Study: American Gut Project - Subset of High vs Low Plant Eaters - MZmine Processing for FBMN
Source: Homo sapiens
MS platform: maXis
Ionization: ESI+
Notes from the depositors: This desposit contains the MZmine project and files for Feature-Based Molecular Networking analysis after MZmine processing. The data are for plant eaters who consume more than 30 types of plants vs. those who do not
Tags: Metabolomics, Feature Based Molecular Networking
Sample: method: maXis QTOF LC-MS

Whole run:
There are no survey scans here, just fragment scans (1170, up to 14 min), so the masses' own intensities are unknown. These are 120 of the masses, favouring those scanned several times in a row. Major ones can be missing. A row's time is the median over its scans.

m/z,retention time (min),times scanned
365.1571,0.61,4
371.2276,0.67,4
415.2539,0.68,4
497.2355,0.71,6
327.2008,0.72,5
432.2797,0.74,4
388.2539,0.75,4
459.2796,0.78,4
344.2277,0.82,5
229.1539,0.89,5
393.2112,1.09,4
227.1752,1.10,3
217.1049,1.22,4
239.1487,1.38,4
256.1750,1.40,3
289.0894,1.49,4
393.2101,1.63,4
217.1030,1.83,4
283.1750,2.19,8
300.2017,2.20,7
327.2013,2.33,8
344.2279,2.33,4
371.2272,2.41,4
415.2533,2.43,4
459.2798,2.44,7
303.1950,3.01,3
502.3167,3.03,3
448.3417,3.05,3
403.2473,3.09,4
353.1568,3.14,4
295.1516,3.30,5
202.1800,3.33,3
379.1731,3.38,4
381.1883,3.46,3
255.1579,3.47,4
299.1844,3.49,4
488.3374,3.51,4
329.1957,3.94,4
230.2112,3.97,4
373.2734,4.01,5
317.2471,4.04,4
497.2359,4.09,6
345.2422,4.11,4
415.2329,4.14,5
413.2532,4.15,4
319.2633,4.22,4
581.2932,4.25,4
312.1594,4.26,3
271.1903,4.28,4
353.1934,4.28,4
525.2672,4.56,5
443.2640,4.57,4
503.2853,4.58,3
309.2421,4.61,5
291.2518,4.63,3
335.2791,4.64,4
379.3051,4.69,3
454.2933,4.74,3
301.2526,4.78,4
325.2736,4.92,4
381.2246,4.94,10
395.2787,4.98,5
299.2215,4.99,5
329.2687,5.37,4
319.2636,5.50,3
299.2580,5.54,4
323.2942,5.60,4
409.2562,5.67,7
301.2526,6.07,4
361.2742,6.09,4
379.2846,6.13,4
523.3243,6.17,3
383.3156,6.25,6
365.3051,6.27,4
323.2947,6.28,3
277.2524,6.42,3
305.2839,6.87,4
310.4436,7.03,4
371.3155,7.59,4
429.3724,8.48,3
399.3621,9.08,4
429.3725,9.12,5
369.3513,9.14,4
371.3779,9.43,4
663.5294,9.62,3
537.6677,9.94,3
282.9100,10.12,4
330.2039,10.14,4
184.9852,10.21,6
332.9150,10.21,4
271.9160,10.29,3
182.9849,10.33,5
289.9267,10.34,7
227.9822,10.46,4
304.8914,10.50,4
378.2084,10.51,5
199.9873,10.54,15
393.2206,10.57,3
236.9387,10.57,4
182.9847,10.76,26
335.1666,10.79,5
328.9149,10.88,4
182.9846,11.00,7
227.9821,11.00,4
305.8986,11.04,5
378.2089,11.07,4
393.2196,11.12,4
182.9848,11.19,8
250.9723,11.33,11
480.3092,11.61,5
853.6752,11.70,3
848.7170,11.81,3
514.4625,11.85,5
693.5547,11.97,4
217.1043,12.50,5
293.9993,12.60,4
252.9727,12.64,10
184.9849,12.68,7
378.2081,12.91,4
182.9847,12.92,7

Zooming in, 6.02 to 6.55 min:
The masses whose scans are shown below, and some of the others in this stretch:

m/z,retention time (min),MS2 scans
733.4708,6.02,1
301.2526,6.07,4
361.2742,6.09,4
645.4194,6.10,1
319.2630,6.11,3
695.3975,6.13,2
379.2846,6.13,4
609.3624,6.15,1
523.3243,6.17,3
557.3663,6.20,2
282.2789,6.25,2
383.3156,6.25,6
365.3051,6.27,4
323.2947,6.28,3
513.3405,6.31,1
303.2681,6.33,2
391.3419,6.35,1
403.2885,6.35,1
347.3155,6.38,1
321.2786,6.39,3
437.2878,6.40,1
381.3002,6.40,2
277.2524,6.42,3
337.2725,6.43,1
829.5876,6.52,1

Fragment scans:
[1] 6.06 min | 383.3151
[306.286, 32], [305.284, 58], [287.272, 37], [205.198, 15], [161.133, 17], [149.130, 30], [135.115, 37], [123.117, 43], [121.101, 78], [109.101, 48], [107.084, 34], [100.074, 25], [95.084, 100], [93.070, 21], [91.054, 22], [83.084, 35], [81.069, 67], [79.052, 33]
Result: C23H43O4+; most likely C23H42O4 as [M+H]+. No structure assigned. Class: Fatty Acyls.
Annotated peaks:
- 81.069 = C6H9+
- 83.084 = C6H11+
- 91.054 = C7H7+
- 95.084 = C7H11+
- 109.101 = C8H13+
- 121.101 = C9H13+
- 123.117 = C9H15+
- 287.272 = C21H35+
- 305.284 = C21H37O+
Chance of each structure for C23H42O4 [M+H]+:
- 0.37 2,4-dihydroxyhenicosa-12,15-dienyl acetate, CCCCCC=CCC=CCCCCCCCC(O)CC(O)COC(C)=O
- 0.63 something else

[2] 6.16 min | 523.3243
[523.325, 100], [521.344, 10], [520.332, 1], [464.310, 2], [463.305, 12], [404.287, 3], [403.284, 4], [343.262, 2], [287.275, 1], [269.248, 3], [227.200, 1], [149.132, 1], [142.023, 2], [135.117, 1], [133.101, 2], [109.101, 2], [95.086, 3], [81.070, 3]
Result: Tentative composition C27H48NaO8+. A better scan would help confirm this.
Annotated peaks:
- 81.070 = C6H9+
- 95.086 = C7H11+
- 109.101 = C8H13+
- 133.101 = C10H13+
- 135.117 = C10H15+
- 149.132 = C11H17+
- 227.200 = C14H27O2+
- 269.248 = C17H33O2+
- 403.284 = C25H39O4+
- 463.305 = C27H43O6+
- 523.325 = C27H48NaO8+ (precursor)
Chance of each structure for C27H48O8 [M+Na]+:
- 0.25 2,3-diacetyloxypropyl 12-acetyloxyoctadecanoate, CCCCCCC(CCCCCCCCCCC(=O)OCC(COC(C)=O)OC(C)=O)OC(C)=O
- 0.75 something else

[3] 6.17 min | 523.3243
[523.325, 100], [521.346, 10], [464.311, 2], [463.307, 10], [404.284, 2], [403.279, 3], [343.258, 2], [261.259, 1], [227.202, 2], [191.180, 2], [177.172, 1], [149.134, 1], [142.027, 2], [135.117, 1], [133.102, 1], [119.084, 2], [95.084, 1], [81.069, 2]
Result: Tentative composition C27H48NaO8+. A better scan would help confirm this.

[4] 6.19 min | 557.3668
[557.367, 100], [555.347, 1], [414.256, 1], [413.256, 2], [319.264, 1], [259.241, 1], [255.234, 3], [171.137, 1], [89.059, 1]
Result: Tentative composition C28H54NaO9+.

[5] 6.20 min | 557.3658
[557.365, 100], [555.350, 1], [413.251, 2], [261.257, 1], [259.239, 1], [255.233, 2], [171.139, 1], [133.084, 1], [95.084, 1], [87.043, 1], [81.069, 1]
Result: Tentative composition C28H54NaO9+.
Annotated peaks:
- 81.069 = C6H9+
- 87.043 = C4H7O2+
- 261.257 = C19H33+
- 413.251 = C20H38NaO7+
- 557.365 = C28H54NaO9+ (precursor)

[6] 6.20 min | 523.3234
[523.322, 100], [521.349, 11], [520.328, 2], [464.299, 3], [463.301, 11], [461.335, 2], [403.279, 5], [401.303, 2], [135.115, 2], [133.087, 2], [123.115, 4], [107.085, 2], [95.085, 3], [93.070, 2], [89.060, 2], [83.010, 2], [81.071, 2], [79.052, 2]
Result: Tentative composition C27H48NaO8+. A better scan would help confirm this.
Annotated peaks:
- 83.010 = C2H4NaO2+
- 93.070 = C7H9+
- 95.085 = C7H11+
- 107.085 = C8H11+
- 403.279 = C23H40NaO4+
- 463.301 = C25H44NaO6+
- 523.322 = C27H48NaO8+ (precursor)
Chance of each structure for C27H48O8 [M+Na]+:
- 0.25 2,3-diacetyloxypropyl 12-acetyloxyoctadecanoate, CCCCCCC(CCCCCCCCCCC(=O)OCC(COC(C)=O)OC(C)=O)OC(C)=O
- 0.75 something else

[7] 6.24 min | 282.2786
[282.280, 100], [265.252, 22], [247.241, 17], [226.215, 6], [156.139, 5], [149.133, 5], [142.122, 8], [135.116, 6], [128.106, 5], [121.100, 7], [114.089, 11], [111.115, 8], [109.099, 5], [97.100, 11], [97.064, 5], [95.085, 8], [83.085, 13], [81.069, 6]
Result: The ion is C18H36NO+. Class: Fatty Acyls.
Annotated peaks:
- 81.069 = C6H9+
- 83.085 = C6H11+
- 95.085 = C7H11+
- 97.064 = C6H9O+
- 97.100 = C7H13+
- 121.100 = C9H13+
- 128.106 = C7H14NO+
- 135.116 = C10H15+
- 142.122 = C8H16NO+
- 149.133 = C11H17+
- 226.215 = C14H28NO+
- 247.241 = C18H31+
- 265.252 = C18H33O+
- 282.280 = C18H36NO+ (precursor)

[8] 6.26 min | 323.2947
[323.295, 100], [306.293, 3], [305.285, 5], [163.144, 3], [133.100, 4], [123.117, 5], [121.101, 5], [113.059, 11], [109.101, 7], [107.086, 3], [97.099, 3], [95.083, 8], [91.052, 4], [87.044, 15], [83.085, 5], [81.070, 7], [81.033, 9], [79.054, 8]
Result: The ion is C21H39O2+.
Annotated peaks:
- 79.054 = C6H7+
- 81.033 = C5H5O+
- 81.070 = C6H9+
- 83.085 = C6H11+
- 87.044 = C4H7O2+
- 109.101 = C8H13+
- 113.059 = C6H9O2+
- 121.101 = C9H13+
- 133.100 = C10H13+
- 323.295 = C21H39O2+ (precursor)

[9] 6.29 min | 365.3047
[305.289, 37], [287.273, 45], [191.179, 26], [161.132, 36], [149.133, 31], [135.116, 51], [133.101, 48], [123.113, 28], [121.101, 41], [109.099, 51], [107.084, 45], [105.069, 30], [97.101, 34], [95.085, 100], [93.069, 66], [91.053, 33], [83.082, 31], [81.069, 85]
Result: This mass peaks at the same time as that of scan 1, and the two masses fit one molecule, C23H42O4, as [M+H]+ there and [M+H-H2O]+ here. The ion is then C23H41O3+.
Annotated peaks:
- 81.069 = C6H9+
- 91.053 = C7H7+
- 93.069 = C7H9+
- 95.085 = C7H11+
- 97.101 = C7H13+
- 105.069 = C8H9+
- 121.101 = C9H13+
- 133.101 = C10H13+
- 135.116 = C10H15+
- 161.132 = C12H17+
- 191.179 = C14H23+
- 287.273 = C21H35+

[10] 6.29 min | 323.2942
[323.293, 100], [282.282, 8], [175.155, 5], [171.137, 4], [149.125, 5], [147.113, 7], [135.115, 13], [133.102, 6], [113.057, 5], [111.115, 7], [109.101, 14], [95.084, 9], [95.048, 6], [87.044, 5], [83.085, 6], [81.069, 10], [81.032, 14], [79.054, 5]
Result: The ion is C21H39O2+.

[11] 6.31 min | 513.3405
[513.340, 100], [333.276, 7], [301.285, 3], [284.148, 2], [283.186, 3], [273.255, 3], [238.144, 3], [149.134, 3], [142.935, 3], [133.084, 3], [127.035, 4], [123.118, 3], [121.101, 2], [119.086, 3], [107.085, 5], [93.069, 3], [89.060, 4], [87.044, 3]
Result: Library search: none. No confident formula. Mass differences fit C6H12O6 to 333.276. Small ions: 121.101 C9H13+, 119.086 C9H11+, 107.085 C8H11+, 93.069 C7H9+, 87.044 C4H7O2+.

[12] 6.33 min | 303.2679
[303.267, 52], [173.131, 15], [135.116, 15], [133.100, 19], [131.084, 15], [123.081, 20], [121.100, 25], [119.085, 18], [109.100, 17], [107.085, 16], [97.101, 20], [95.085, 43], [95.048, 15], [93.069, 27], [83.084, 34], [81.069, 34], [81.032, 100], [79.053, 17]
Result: The ion is C21H35O+.
Annotated peaks:
- 81.032 = C5H5O+
- 81.069 = C6H9+
- 83.084 = C6H11+
- 93.069 = C7H9+
- 95.048 = C6H7O+
- 95.085 = C7H11+
- 97.101 = C7H13+
- 107.085 = C8H11+
- 109.100 = C8H13+
- 119.085 = C9H11+
- 121.100 = C9H13+
- 123.081 = C8H11O+
- 131.084 = C10H11+
- 133.100 = C10H13+
- 135.116 = C10H15+
- 173.131 = C13H17+
- 303.267 = C21H35O+ (precursor)

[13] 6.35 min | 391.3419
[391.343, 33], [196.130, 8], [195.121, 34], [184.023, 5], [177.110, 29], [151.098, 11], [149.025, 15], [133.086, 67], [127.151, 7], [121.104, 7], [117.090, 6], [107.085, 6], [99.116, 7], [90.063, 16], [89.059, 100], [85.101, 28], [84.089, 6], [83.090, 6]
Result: [M+H]+ of C22H46O5; a weak lead is 2-[2-[2-(2-tetradecoxyethoxy)ethoxy]ethoxy]ethanol, CCCCCCCCCCCCCCOCCOCCOCCOCCO or something close to it. Class: Organooxygen compounds.
Annotated peaks:
- 85.101 = C6H13+
- 99.116 = C7H15+
- 107.085 = C8H11+
- 117.090 = C6H13O2+
- 195.121 = C8H19O5+
- 391.343 = C22H47O5+ (precursor)
Chance of each structure for C22H46O5 [M+H]+:
- 0.28 2-[2-[2-(2-tetradecoxyethoxy)ethoxy]ethoxy]ethanol, CCCCCCCCCCCCCCOCCOCCOCCOCCO
- 0.72 something else

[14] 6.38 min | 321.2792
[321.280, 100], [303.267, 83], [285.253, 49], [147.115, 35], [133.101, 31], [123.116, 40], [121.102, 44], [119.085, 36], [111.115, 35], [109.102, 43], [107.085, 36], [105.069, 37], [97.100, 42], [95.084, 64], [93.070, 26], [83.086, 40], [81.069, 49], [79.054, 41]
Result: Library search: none. Tentative formulas, best first: C21H37O2+, score 0.94. The first would be C21H36O2 as [M+H]+. Assuming C21H37O2+: fragment formulas: 303.267 C21H35O+, 133.101 C10H13+, 123.116 C9H15+, 119.085 C9H11+, 107.085 C8H11+, 105.069 C8H9+, 97.100 C7H13+, 95.084 C7H11+, 93.070 C7H9+, 81.069 C6H9+, 79.054 C6H7+. Mass differences fit H2O to 303.267.

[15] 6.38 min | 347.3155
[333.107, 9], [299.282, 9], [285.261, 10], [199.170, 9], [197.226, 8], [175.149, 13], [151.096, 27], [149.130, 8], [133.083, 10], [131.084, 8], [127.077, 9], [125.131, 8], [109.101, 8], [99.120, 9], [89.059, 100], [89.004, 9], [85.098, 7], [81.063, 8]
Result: C20H43O4+; most likely C20H42O4 as [M+H]+. No structure assigned.
Annotated peaks:
- 109.101 = C8H13+
- 125.131 = C9H17+
- 151.096 = C6H15O4+
- 197.226 = C14H29+
Chance of each structure for C20H42O4 [M+H]+:
- 0.40 2-[2-(2-tetradecoxyethoxy)ethoxy]ethanol, CCCCCCCCCCCCCCOCCOCCOCCO
- 0.04 1-[2-[2-(2-hexoxyethoxy)ethoxy]ethoxy]octane, CCCCCCCCOCCOCCOCCOCCCCCC
- 0.56 something else

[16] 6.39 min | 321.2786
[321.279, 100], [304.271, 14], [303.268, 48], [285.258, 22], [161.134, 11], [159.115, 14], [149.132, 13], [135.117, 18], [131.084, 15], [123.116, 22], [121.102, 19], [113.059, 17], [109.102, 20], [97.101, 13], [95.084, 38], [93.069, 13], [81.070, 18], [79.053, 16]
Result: The ion is C21H37O2+.
Annotated peaks:
- 79.053 = C6H7+
- 81.070 = C6H9+
- 93.069 = C7H9+
- 95.084 = C7H11+
- 97.101 = C7H13+
- 109.102 = C8H13+
- 113.059 = C6H9O2+
- 123.116 = C9H15+
- 131.084 = C10H11+
- 135.117 = C10H15+
- 149.132 = C11H17+
- 303.268 = C21H35O+
- 321.279 = C21H37O2+ (precursor)

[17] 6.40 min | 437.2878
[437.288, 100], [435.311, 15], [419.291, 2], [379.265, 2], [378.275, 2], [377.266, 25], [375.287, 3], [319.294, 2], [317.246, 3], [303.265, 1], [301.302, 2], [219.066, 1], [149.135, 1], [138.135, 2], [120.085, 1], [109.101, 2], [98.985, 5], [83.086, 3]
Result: Tentative composition C23H42NaO6+. A better scan would help confirm this.
Annotated peaks:
- 83.086 = C6H11+
- 109.101 = C8H13+
- 303.265 = C19H36NaO+
- 317.246 = C21H33O2+
- 319.294 = C20H40NaO+
- 375.287 = C22H40NaO3+
- 377.266 = C21H38NaO4+
- 437.288 = C23H42NaO6+ (precursor)

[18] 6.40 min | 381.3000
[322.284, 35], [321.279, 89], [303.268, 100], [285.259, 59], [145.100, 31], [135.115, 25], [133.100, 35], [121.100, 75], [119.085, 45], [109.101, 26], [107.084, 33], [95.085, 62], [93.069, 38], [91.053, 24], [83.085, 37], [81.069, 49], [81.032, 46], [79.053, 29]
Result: Tentative composition C23H41O4+.
Annotated peaks:
- 79.053 = C6H7+
- 81.032 = C5H5O+
- 81.069 = C6H9+
- 83.085 = C6H11+
- 93.069 = C7H9+
- 95.085 = C7H11+
- 107.084 = C8H11+
- 109.101 = C8H13+
- 119.085 = C9H11+
- 121.100 = C9H13+
- 133.100 = C10H13+
- 135.115 = C10H15+
- 145.100 = C11H13+
- 303.268 = C21H35O+
Chance of each structure for C23H40O4 [M+H]+:
- 0.16 Persin, CCCCCC=CCC=CCCCCCCCC(=O)CC(O)COC(C)=O
- 0.84 something else

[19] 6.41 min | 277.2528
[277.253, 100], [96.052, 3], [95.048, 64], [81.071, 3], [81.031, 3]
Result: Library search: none. Tentative formulas, best first: C19H33O+, score 0.61.

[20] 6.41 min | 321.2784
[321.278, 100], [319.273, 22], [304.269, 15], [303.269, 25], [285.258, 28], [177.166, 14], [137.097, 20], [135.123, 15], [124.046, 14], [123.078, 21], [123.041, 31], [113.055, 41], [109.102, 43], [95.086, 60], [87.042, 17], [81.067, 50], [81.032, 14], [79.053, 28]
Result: The ion is C21H37O2+.

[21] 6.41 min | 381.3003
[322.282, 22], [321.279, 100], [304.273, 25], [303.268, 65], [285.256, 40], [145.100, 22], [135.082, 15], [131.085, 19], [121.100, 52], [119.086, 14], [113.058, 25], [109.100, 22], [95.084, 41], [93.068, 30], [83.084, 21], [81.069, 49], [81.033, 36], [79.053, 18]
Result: Tentative composition C23H41O4+.
Annotated peaks:
- 81.033 = C5H5O+
- 95.084 = C7H11+
- 109.100 = C8H13+
- 119.086 = C9H11+
- 121.100 = C9H13+
- 131.085 = C10H11+
- 145.100 = C11H13+
- 285.256 = C21H33+
- 303.268 = C21H35O+
- 321.279 = C21H37O2+
Chance of each structure for C23H40O4 [M+H]+:
- 0.16 Persin, CCCCCC=CCC=CCCCCCCCC(=O)CC(O)COC(C)=O
- 0.84 something else

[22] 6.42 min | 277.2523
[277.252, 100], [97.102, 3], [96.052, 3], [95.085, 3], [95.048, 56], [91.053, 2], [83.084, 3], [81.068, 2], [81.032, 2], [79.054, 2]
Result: The ion is C19H33O+.
Annotated peaks:
- 95.048 = C6H7O+
- 95.085 = C7H11+
- 277.252 = C19H33O+ (precursor)
Chance of each structure for C19H32O [M+H]+:
- 0.11 2-pentadec-14-enylfuran, C=CCCCCCCCCCCCCCc1ccco1
- 0.89 something else

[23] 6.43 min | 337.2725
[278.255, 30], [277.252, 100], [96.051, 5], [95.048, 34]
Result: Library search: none. Tentative formulas, best first: C21H37O3+, score 0.65. Assuming C21H37O3+: fragment formulas: 277.252 C19H33O+, 95.048 C6H7O+.

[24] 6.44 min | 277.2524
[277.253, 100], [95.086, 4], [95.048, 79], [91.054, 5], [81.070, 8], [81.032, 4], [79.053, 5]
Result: The ion is C19H33O+. A better scan would help confirm this.

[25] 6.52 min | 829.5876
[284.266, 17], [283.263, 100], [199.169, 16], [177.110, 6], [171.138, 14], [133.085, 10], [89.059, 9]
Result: Tentative composition C42H85O15+.
Annotated peaks:
- 89.059 = C4H9O2+
- 133.085 = C6H13O3+
- 171.138 = C10H19O2+
- 177.110 = C8H17O4+
- 199.169 = C12H23O2+
- 283.263 = C18H35O2+

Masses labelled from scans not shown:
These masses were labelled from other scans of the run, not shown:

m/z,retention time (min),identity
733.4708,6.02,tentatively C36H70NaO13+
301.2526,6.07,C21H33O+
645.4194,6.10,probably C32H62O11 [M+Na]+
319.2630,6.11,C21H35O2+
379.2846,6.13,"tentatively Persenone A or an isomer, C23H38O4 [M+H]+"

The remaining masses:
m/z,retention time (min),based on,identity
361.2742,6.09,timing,probably [M+H-H2O]+ of the molecule that gives 379.2846 (tentatively Persenone A or an isomer)
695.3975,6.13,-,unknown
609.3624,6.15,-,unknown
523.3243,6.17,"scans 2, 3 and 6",tentatively C27H48NaO8+
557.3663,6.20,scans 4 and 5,tentatively C28H54NaO9+
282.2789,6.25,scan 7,C18H36NO+
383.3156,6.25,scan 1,probably C23H42O4 [M+H]+
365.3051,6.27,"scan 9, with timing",probably [M+H-H2O]+ of the molecule that gives 383.3156 (C23H42O4)
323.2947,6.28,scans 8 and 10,C21H39O2+
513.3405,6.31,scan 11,unknown
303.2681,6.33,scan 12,C21H35O+
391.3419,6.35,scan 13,"tentatively 2-[2-[2-(2-tetradecoxyethoxy)ethoxy]ethoxy]ethanol or an isomer, C22H46O5 [M+H]+, usually a lab contaminant"
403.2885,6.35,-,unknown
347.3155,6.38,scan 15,probably C20H42O4 [M+H]+
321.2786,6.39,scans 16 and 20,C21H37O2+
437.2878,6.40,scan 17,tentatively C23H42NaO6+
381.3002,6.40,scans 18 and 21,tentatively C23H41O4+
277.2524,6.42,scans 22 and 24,C19H33O+
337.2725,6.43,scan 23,unknown
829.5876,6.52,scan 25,tentatively C42H85O15+

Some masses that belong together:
- At 6.13 min, 2 masses probably come from one molecule, tentatively Persenone A or an isomer (C23H38O4): 379.2846 [M+H]+ and 361.2742 [M+H-H2O]+.
- At 6.25 min, 2 masses probably come from one molecule, C23H42O4: 383.3156 [M+H]+ and 365.3051 [M+H-H2O]+.